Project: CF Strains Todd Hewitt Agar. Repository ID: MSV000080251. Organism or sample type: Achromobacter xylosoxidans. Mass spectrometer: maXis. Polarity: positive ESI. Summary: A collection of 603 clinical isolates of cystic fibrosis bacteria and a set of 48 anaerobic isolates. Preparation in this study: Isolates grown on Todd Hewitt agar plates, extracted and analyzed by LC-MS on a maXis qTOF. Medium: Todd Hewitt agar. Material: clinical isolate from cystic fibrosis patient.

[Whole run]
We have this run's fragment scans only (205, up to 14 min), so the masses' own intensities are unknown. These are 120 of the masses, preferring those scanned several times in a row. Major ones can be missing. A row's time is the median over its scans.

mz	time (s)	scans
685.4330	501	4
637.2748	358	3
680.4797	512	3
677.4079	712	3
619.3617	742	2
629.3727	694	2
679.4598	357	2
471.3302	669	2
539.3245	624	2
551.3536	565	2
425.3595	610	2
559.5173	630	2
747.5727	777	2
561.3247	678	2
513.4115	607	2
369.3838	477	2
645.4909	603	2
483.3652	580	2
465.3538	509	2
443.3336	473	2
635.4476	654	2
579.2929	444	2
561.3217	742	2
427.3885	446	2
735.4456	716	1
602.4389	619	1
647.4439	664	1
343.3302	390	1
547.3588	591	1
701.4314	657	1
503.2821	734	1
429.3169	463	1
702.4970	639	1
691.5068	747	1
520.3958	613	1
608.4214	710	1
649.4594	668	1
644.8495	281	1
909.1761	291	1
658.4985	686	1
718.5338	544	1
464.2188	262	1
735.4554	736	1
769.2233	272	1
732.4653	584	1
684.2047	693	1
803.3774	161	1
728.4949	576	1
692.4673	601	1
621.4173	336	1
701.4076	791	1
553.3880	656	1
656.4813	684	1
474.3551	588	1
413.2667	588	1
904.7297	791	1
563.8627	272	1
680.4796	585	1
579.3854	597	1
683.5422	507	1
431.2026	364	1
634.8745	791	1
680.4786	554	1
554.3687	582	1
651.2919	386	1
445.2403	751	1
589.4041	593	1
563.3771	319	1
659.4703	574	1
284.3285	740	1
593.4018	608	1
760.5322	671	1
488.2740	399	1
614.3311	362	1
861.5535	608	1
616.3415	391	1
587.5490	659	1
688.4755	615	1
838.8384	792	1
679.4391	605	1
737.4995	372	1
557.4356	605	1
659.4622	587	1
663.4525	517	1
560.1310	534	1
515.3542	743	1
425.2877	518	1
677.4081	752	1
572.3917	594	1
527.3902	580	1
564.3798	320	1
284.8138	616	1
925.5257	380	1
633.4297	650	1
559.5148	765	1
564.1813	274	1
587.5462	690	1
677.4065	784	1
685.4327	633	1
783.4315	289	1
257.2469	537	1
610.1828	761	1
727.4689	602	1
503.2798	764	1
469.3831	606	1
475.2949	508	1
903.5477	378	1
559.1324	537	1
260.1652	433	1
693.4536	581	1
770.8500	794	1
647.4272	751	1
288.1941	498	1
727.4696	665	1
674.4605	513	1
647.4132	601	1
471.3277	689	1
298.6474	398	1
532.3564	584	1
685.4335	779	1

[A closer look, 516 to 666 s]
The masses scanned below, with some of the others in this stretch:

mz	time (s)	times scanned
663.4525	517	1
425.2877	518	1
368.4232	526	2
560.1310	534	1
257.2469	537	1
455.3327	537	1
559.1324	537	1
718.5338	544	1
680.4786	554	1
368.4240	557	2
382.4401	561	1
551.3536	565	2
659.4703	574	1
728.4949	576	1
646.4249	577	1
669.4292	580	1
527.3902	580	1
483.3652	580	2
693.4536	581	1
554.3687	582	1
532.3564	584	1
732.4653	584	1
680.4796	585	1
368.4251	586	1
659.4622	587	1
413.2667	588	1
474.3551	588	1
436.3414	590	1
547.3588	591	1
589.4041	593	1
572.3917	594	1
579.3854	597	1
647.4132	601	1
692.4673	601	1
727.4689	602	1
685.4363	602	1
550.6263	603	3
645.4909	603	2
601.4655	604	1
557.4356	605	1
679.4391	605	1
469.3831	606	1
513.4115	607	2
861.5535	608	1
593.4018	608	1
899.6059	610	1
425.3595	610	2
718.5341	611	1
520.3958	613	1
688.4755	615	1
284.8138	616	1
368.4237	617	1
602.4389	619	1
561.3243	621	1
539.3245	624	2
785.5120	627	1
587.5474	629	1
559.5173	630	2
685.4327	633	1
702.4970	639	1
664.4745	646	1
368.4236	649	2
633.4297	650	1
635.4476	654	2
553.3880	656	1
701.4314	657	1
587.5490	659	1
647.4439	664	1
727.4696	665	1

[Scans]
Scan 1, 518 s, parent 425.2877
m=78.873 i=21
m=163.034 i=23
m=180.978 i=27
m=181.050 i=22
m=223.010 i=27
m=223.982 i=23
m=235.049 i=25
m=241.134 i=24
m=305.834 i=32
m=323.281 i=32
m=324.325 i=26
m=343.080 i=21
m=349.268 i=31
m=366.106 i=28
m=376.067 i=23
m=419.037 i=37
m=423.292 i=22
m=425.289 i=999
Best ion formula, uncertain: C22H42NaO6+. A better scan would help confirm this.

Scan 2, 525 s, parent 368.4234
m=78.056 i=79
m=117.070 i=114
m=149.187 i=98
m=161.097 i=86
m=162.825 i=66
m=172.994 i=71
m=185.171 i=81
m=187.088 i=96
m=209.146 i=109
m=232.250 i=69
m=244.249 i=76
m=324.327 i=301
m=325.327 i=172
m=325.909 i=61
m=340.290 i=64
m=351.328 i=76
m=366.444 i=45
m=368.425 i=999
Best ion formula, uncertain: C25H54N+. A better scan would help confirm this.

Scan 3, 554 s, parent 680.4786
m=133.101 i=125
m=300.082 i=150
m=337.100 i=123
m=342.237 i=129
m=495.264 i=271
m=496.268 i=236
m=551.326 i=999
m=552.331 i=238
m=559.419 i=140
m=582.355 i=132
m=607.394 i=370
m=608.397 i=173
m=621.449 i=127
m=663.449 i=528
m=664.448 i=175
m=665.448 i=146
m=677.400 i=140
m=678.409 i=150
[M+NH4]+ of C42H63O4P, probably Tris(2,4-di-tert-butylphenyl)phosphate, CC(C)(C)c1ccc(OP(=O)(Oc2ccc(C(C)(C)C)cc2C(C)(C)C)Oc2ccc(C(C)(C)C)cc2C(C)(C)C)c(C(C)(C)C)c1.
Chance of each structure for C42H63O4P [M+NH4]+:
Tris(2,4-di-tert-butylphenyl)phosphate, CC(C)(C)c1ccc(OP(=O)(Oc2ccc(C(C)(C)C)cc2C(C)(C)C)Oc2ccc(C(C)(C)C)cc2C(C)(C)C)c(C(C)(C)C)c1 (0.80)
not listed (0.20)
Peaks:
664.448 = C41H63NO4P+ loss of CH4
663.449 = C42H64O4P+ loss of NH3
551.326 = C34H48O4P+
495.264 = C30H40O4P+
133.101 = C10H13+

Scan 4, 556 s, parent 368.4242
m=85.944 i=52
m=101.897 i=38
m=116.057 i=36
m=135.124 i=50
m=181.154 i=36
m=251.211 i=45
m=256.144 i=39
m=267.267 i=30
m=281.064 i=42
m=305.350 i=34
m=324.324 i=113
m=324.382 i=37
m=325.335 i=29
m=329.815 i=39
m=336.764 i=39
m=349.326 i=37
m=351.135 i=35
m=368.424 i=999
Best ion formula, uncertain: C25H54N+. A better scan would help confirm this.

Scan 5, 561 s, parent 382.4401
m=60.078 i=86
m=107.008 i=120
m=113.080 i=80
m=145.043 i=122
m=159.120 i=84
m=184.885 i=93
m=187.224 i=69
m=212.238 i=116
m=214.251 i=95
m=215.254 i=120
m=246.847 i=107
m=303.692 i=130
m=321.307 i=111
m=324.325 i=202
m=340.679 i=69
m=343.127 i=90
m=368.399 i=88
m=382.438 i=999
Best ion formula, uncertain: C26H56N+. A better scan would help confirm this.

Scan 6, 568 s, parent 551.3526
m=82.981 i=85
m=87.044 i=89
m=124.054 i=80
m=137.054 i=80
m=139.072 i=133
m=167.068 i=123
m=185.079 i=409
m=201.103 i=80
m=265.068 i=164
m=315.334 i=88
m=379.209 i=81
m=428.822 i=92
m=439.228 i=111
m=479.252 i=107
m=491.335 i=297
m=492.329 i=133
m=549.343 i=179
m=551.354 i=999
Ion C29H52NaO8+, likely [M+Na]+ of C29H52O8; structure open. A better scan would help confirm this.
Peaks:
551.354 = C29H52NaO8+ precursor
439.228 = C21H36NaO8+
379.209 = C19H32NaO6+
139.072 = C6H12NaO2+
87.044 = C4H7O2+

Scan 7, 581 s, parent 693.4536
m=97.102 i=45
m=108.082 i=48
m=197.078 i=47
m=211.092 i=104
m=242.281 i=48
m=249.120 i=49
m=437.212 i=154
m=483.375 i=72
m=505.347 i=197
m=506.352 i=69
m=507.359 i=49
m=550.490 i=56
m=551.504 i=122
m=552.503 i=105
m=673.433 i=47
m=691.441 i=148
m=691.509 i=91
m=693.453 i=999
Unknown.

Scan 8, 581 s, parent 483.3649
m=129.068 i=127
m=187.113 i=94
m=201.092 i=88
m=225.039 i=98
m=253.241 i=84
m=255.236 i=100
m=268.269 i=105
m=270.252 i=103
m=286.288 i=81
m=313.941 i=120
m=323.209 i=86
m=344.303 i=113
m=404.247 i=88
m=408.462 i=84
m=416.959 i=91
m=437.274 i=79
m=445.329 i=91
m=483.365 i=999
Best ion formula, uncertain: C26H52NaO6+. Another ion of the same compound would help confirm this.

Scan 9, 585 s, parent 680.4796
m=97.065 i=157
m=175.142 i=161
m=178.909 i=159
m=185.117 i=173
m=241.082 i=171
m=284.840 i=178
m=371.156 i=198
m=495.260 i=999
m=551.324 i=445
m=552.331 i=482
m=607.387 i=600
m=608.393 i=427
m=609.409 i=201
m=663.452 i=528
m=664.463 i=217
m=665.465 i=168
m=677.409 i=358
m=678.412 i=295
Tentatively Tris(2,4-di-tert-butylphenyl)phosphate, CC(C)(C)c1ccc(OP(=O)(Oc2ccc(C(C)(C)C)cc2C(C)(C)C)Oc2ccc(C(C)(C)C)cc2C(C)(C)C)c(C(C)(C)C)c1 (C42H63O4P, [M+NH4]+).
Chance of each structure for C42H63O4P [M+NH4]+:
Tris(2,4-di-tert-butylphenyl)phosphate, CC(C)(C)c1ccc(OP(=O)(Oc2ccc(C(C)(C)C)cc2C(C)(C)C)Oc2ccc(C(C)(C)C)cc2C(C)(C)C)c(C(C)(C)C)c1 (0.54)
not listed (0.46)
Peaks:
663.452 = C42H64O4P+ loss of NH3
607.387 = C38H56O4P+ loss of C4H11N
551.324 = C34H48O4P+
495.260 = C30H40O4P+
97.065 = C6H9O+

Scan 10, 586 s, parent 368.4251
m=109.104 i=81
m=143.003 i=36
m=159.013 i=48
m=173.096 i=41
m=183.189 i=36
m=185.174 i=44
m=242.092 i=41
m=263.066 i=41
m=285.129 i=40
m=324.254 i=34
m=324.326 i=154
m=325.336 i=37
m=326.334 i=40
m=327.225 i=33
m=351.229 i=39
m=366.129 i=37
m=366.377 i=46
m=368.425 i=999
Best ion formula, uncertain: C25H54N+.

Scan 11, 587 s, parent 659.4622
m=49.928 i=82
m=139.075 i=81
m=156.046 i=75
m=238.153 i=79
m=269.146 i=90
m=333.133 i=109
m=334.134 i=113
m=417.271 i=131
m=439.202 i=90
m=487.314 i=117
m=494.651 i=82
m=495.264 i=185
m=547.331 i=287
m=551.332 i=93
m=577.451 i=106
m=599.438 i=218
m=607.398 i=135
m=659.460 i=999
Ion C36H64N2NaO7+, likely [M+Na]+ of C36H64N2O7; structure open. A better scan would help confirm this.
Peaks:
659.460 = C36H64N2NaO7+ precursor
599.438 = C34H60N2NaO5+ loss of C2H4O2
547.331 = C28H48N2NaO7+
487.314 = C26H44N2NaO5+
269.146 = C11H22N2NaO4+
139.075 = C8H11O2+

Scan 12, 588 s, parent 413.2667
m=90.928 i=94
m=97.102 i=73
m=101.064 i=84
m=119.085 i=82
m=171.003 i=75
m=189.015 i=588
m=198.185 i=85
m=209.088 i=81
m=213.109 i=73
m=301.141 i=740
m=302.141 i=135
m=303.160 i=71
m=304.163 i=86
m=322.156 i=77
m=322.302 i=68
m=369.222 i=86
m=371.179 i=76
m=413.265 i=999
[M+Na]+ of C24H38O4; a weak lead is Dioctyl Phthalate, CCCCCCCCOC(=O)c1ccccc1C(=O)OCCCCCCCC or something close to it.
Chance of each structure for C24H38O4 [M+Na]+:
Dioctyl Phthalate, CCCCCCCCOC(=O)c1ccccc1C(=O)OCCCCCCCC (0.32)
Diisooctyl phthalate, CC(C)CCCCCOC(=O)c1ccccc1C(=O)OCCCCCC(C)C (0.24)
CCCCCCC(C)OC(=O)c1ccccc1C(=O)OC(C)CCCCCC (0.05)
not listed (0.39)
Peaks:
413.265 = C24H38NaO4+ precursor
301.141 = C16H22NaO4+
213.109 = C9H18NaO4+
189.015 = C8H6NaO4+
119.085 = C9H11+

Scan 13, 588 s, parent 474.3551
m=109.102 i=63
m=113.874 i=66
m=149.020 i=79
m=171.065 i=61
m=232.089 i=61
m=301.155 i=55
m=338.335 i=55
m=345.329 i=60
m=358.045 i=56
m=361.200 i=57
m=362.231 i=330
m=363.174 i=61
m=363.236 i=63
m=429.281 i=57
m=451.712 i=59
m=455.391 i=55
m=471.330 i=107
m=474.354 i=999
Best ion formula, uncertain: C29H48NO4+. A better scan would help confirm this.

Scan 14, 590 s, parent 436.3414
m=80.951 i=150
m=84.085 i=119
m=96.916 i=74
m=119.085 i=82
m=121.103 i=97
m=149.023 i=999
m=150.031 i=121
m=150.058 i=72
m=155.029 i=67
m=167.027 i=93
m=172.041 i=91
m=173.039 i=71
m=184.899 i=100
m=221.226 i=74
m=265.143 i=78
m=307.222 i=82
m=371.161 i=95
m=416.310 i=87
Best ion formula, uncertain: C26H46NO4+.
Peaks:
265.143 = C15H21O4+
221.226 = C16H29+
149.023 = C8H5O3+
119.085 = C9H11+

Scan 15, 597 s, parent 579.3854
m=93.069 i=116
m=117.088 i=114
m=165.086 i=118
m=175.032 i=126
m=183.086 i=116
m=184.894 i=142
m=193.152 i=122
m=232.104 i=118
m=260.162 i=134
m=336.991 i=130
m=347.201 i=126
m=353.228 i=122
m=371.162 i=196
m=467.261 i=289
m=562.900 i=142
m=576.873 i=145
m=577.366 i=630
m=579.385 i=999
No confident match or formula.

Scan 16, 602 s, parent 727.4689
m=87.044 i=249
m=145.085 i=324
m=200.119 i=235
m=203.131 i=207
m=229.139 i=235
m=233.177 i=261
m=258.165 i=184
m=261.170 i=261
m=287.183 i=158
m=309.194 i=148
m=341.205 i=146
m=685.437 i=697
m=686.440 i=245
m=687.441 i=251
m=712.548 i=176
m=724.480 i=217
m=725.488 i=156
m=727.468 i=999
By mass alone: 87.044 C4H7O2+.

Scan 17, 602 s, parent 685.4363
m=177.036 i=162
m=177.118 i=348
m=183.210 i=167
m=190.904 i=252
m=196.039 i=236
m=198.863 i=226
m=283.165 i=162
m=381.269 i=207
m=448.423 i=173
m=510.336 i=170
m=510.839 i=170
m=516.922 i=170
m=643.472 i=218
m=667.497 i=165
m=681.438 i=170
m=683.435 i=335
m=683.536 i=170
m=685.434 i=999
Best ion formula, uncertain: C42H63NaO4P+. Another ion of the same compound would help confirm this.

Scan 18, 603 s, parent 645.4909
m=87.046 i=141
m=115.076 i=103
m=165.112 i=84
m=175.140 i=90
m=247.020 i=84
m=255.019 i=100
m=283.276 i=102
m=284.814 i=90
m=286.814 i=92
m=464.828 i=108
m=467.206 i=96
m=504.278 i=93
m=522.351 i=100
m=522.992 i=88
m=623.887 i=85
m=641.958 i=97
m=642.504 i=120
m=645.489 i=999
Best ion formula, uncertain: C34H70NaO9+. Another ion of the same compound would help confirm this.

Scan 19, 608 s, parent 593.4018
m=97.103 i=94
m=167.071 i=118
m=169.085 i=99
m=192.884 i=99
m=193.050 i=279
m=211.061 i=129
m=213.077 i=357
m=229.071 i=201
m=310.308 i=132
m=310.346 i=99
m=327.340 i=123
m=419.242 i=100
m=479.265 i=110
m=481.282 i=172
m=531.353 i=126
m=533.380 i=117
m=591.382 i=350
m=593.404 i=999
Best ion formula, uncertain: C32H58NaO8+. A better scan would help confirm this.

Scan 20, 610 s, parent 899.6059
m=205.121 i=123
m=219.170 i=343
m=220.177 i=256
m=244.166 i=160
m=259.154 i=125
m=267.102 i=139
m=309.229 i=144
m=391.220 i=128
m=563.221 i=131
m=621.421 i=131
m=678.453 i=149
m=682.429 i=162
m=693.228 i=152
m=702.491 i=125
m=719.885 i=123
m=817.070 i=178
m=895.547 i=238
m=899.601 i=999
Best ion formula, uncertain: C56H83O9+. Another ion of the same compound would help confirm this.

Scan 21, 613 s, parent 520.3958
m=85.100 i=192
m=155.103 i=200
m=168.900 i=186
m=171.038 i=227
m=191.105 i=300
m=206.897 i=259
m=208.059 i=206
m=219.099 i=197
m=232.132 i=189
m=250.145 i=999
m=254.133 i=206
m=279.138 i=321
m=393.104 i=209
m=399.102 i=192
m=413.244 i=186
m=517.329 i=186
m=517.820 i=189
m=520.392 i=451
By mass alone: 171.038 C6H7N2O4+, 85.100 C6H13+.

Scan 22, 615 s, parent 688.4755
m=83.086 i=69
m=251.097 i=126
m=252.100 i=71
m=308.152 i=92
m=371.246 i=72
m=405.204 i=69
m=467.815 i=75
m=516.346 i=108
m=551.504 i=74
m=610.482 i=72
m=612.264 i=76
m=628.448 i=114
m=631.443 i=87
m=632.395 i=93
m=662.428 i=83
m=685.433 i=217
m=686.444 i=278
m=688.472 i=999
By mass alone: 83.086 C6H11+.

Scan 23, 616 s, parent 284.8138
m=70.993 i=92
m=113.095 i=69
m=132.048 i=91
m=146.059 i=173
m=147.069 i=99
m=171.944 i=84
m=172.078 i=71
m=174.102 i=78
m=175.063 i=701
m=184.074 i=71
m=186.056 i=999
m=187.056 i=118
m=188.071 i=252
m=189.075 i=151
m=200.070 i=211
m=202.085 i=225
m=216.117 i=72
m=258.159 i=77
Not annotated.

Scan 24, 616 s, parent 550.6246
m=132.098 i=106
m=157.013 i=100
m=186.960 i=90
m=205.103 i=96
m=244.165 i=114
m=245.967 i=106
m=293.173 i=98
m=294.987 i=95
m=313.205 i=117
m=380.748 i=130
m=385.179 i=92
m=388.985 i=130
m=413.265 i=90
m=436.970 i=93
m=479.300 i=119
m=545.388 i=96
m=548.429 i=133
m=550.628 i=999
Best ion formula, uncertain: C38H80N+. A better scan would help confirm this.

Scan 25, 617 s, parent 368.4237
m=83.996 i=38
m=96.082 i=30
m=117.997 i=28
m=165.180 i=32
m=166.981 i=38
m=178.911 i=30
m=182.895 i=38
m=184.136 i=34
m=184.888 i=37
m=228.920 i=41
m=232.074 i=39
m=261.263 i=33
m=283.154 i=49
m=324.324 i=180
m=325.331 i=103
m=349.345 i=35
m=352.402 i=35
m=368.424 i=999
Best ion formula, uncertain: C25H54N+. A better scan would help confirm this.

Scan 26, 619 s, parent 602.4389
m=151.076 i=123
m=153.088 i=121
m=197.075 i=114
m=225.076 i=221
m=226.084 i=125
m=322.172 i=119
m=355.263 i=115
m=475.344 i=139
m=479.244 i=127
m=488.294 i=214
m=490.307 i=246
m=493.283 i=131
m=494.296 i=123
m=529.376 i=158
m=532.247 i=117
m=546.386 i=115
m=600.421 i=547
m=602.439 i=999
Best ion formula, uncertain: C34H61NNaO6+. A better scan would help confirm this.

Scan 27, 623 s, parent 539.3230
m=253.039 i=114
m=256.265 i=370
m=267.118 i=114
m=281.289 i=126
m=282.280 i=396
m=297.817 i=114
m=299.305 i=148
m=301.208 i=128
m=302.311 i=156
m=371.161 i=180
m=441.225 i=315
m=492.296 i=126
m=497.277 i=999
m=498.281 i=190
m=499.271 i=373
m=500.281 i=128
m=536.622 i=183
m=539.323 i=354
Ion formula C31H49NaO4P+; adduct and structure open. Another ion of the same compound would help confirm this. Much of the strong signal is not assigned to this ion.

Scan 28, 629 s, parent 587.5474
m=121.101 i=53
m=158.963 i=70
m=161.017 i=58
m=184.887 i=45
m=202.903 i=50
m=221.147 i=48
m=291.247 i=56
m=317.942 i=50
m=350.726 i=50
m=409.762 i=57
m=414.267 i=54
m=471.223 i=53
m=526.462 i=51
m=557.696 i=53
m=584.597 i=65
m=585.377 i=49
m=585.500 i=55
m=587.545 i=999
Best ion formula, uncertain: C36H72N2NaO2+. Another ion of the same compound would help confirm this.

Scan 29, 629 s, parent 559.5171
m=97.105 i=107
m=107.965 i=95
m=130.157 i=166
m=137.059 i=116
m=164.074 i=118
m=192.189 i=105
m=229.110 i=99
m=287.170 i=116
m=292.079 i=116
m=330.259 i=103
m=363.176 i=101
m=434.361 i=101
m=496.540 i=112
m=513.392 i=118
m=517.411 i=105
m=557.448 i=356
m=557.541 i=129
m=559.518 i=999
Best ion formula, uncertain: C34H68N2NaO2+. Another ion of the same compound would help confirm this.

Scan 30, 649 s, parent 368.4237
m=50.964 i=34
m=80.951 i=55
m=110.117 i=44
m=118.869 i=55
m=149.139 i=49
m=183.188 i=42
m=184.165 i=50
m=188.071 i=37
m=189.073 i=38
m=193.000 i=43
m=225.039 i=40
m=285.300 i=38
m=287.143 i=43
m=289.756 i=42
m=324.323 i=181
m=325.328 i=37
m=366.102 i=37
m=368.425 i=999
Best ion formula, uncertain: C25H54N+. A better scan would help confirm this.

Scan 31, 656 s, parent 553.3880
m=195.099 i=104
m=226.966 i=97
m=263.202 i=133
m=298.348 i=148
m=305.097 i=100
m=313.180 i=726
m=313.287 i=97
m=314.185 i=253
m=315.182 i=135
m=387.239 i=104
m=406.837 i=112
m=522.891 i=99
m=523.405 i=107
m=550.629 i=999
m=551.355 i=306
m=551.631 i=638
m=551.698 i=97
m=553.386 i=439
Best ion formula, uncertain: C33H54NaO5+. A better scan would help confirm this. Much of the strong signal is not assigned to this ion.

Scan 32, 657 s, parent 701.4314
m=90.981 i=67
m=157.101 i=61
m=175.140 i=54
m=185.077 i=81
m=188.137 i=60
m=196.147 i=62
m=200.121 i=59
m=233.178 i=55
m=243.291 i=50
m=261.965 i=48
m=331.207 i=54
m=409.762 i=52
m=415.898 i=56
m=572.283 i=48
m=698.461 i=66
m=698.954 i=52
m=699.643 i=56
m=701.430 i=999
Best ion formula, uncertain: C40H61O10+. A better scan would help confirm this.

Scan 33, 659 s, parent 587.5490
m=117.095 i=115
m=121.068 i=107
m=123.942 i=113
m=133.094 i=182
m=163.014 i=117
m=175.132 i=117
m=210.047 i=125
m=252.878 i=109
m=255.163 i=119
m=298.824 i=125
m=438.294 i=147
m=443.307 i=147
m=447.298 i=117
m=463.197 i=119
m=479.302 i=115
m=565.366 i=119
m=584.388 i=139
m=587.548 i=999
Best ion formula, uncertain: C36H72N2NaO2+. Another ion of the same compound would help confirm this. Much of the strong signal is not assigned to this ion.

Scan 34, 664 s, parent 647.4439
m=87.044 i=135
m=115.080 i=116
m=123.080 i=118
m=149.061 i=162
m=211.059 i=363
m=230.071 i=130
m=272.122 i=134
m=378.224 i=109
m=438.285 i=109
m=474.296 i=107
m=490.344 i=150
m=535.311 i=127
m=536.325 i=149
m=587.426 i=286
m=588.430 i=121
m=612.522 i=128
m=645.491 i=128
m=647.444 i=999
By mass alone: 87.044 C4H7O2+.

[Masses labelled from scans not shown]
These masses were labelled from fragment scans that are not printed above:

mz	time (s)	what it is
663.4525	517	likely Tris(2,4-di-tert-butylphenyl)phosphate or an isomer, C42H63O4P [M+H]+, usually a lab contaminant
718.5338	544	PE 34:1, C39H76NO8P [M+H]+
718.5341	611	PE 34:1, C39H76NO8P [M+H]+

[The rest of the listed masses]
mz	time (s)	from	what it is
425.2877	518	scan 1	tentatively C22H42NaO6+
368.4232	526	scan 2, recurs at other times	tentatively C25H54N+ (perhaps background, or a peak's tail)
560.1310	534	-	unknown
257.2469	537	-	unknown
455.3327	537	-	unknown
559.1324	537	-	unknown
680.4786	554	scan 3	likely Tris(2,4-di-tert-butylphenyl)phosphate, C42H63O4P [M+NH4]+, usually a lab contaminant
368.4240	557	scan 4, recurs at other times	tentatively C25H54N+ (perhaps background, or a peak's tail)
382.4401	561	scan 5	tentatively C26H56N+
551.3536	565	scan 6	probably C29H52O8 [M+Na]+
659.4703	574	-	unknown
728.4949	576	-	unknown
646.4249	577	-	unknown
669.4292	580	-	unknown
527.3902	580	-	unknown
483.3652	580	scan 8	tentatively C26H52NaO6+
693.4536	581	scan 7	unknown
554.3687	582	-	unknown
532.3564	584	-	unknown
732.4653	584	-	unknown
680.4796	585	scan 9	tentatively Tris(2,4-di-tert-butylphenyl)phosphate, C42H63O4P [M+NH4]+, usually a lab contaminant
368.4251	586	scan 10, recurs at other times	tentatively C25H54N+ (perhaps background, or a peak's tail)
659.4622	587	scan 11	probably C36H64N2O7 [M+Na]+
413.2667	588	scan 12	tentatively Dioctyl Phthalate or an isomer, C24H38O4 [M+Na]+, usually a lab contaminant
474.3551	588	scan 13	tentatively C29H48NO4+
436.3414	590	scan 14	tentatively C26H46NO4+
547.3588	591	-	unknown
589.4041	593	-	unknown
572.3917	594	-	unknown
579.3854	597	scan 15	unknown
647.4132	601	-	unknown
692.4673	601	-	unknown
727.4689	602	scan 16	unknown
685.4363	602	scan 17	tentatively C42H63NaO4P+
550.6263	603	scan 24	tentatively C38H80N+
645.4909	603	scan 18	tentatively C34H70NaO9+, in a PEG-type series, so probably a contaminant
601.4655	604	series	likely a PEG-type polymer or detergent, in a series 44.026 Da apart in neutral mass
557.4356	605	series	likely a PEG-type polymer or detergent, in a series 44.026 Da apart in neutral mass
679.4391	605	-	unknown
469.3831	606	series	likely a PEG-type polymer or detergent, in a series 44.026 Da apart in neutral mass
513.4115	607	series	likely a PEG-type polymer or detergent, in a series 44.026 Da apart in neutral mass
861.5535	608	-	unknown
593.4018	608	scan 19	tentatively C32H58NaO8+
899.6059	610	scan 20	tentatively C56H83O9+
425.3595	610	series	likely a PEG-type polymer or detergent, in a series 44.026 Da apart in neutral mass
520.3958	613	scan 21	unknown
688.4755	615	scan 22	unknown
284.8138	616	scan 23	unknown
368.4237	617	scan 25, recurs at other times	tentatively C25H54N+ (perhaps background, or a peak's tail)
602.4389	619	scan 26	tentatively C34H61NNaO6+
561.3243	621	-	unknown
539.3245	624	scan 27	probably C31H49NaO4P+ (the spectrum may be mixed)
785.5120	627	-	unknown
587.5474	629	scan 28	tentatively C36H72N2NaO2+
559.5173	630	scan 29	tentatively C34H68N2NaO2+
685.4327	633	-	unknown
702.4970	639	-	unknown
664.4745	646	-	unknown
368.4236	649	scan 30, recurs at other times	tentatively C25H54N+ (perhaps background, or a peak's tail)
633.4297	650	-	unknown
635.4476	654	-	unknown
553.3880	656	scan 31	tentatively C33H54NaO5+ (the spectrum may be mixed)
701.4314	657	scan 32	tentatively C40H61O10+
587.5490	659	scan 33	tentatively C36H72N2NaO2+ (the spectrum may be mixed)
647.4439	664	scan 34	unknown
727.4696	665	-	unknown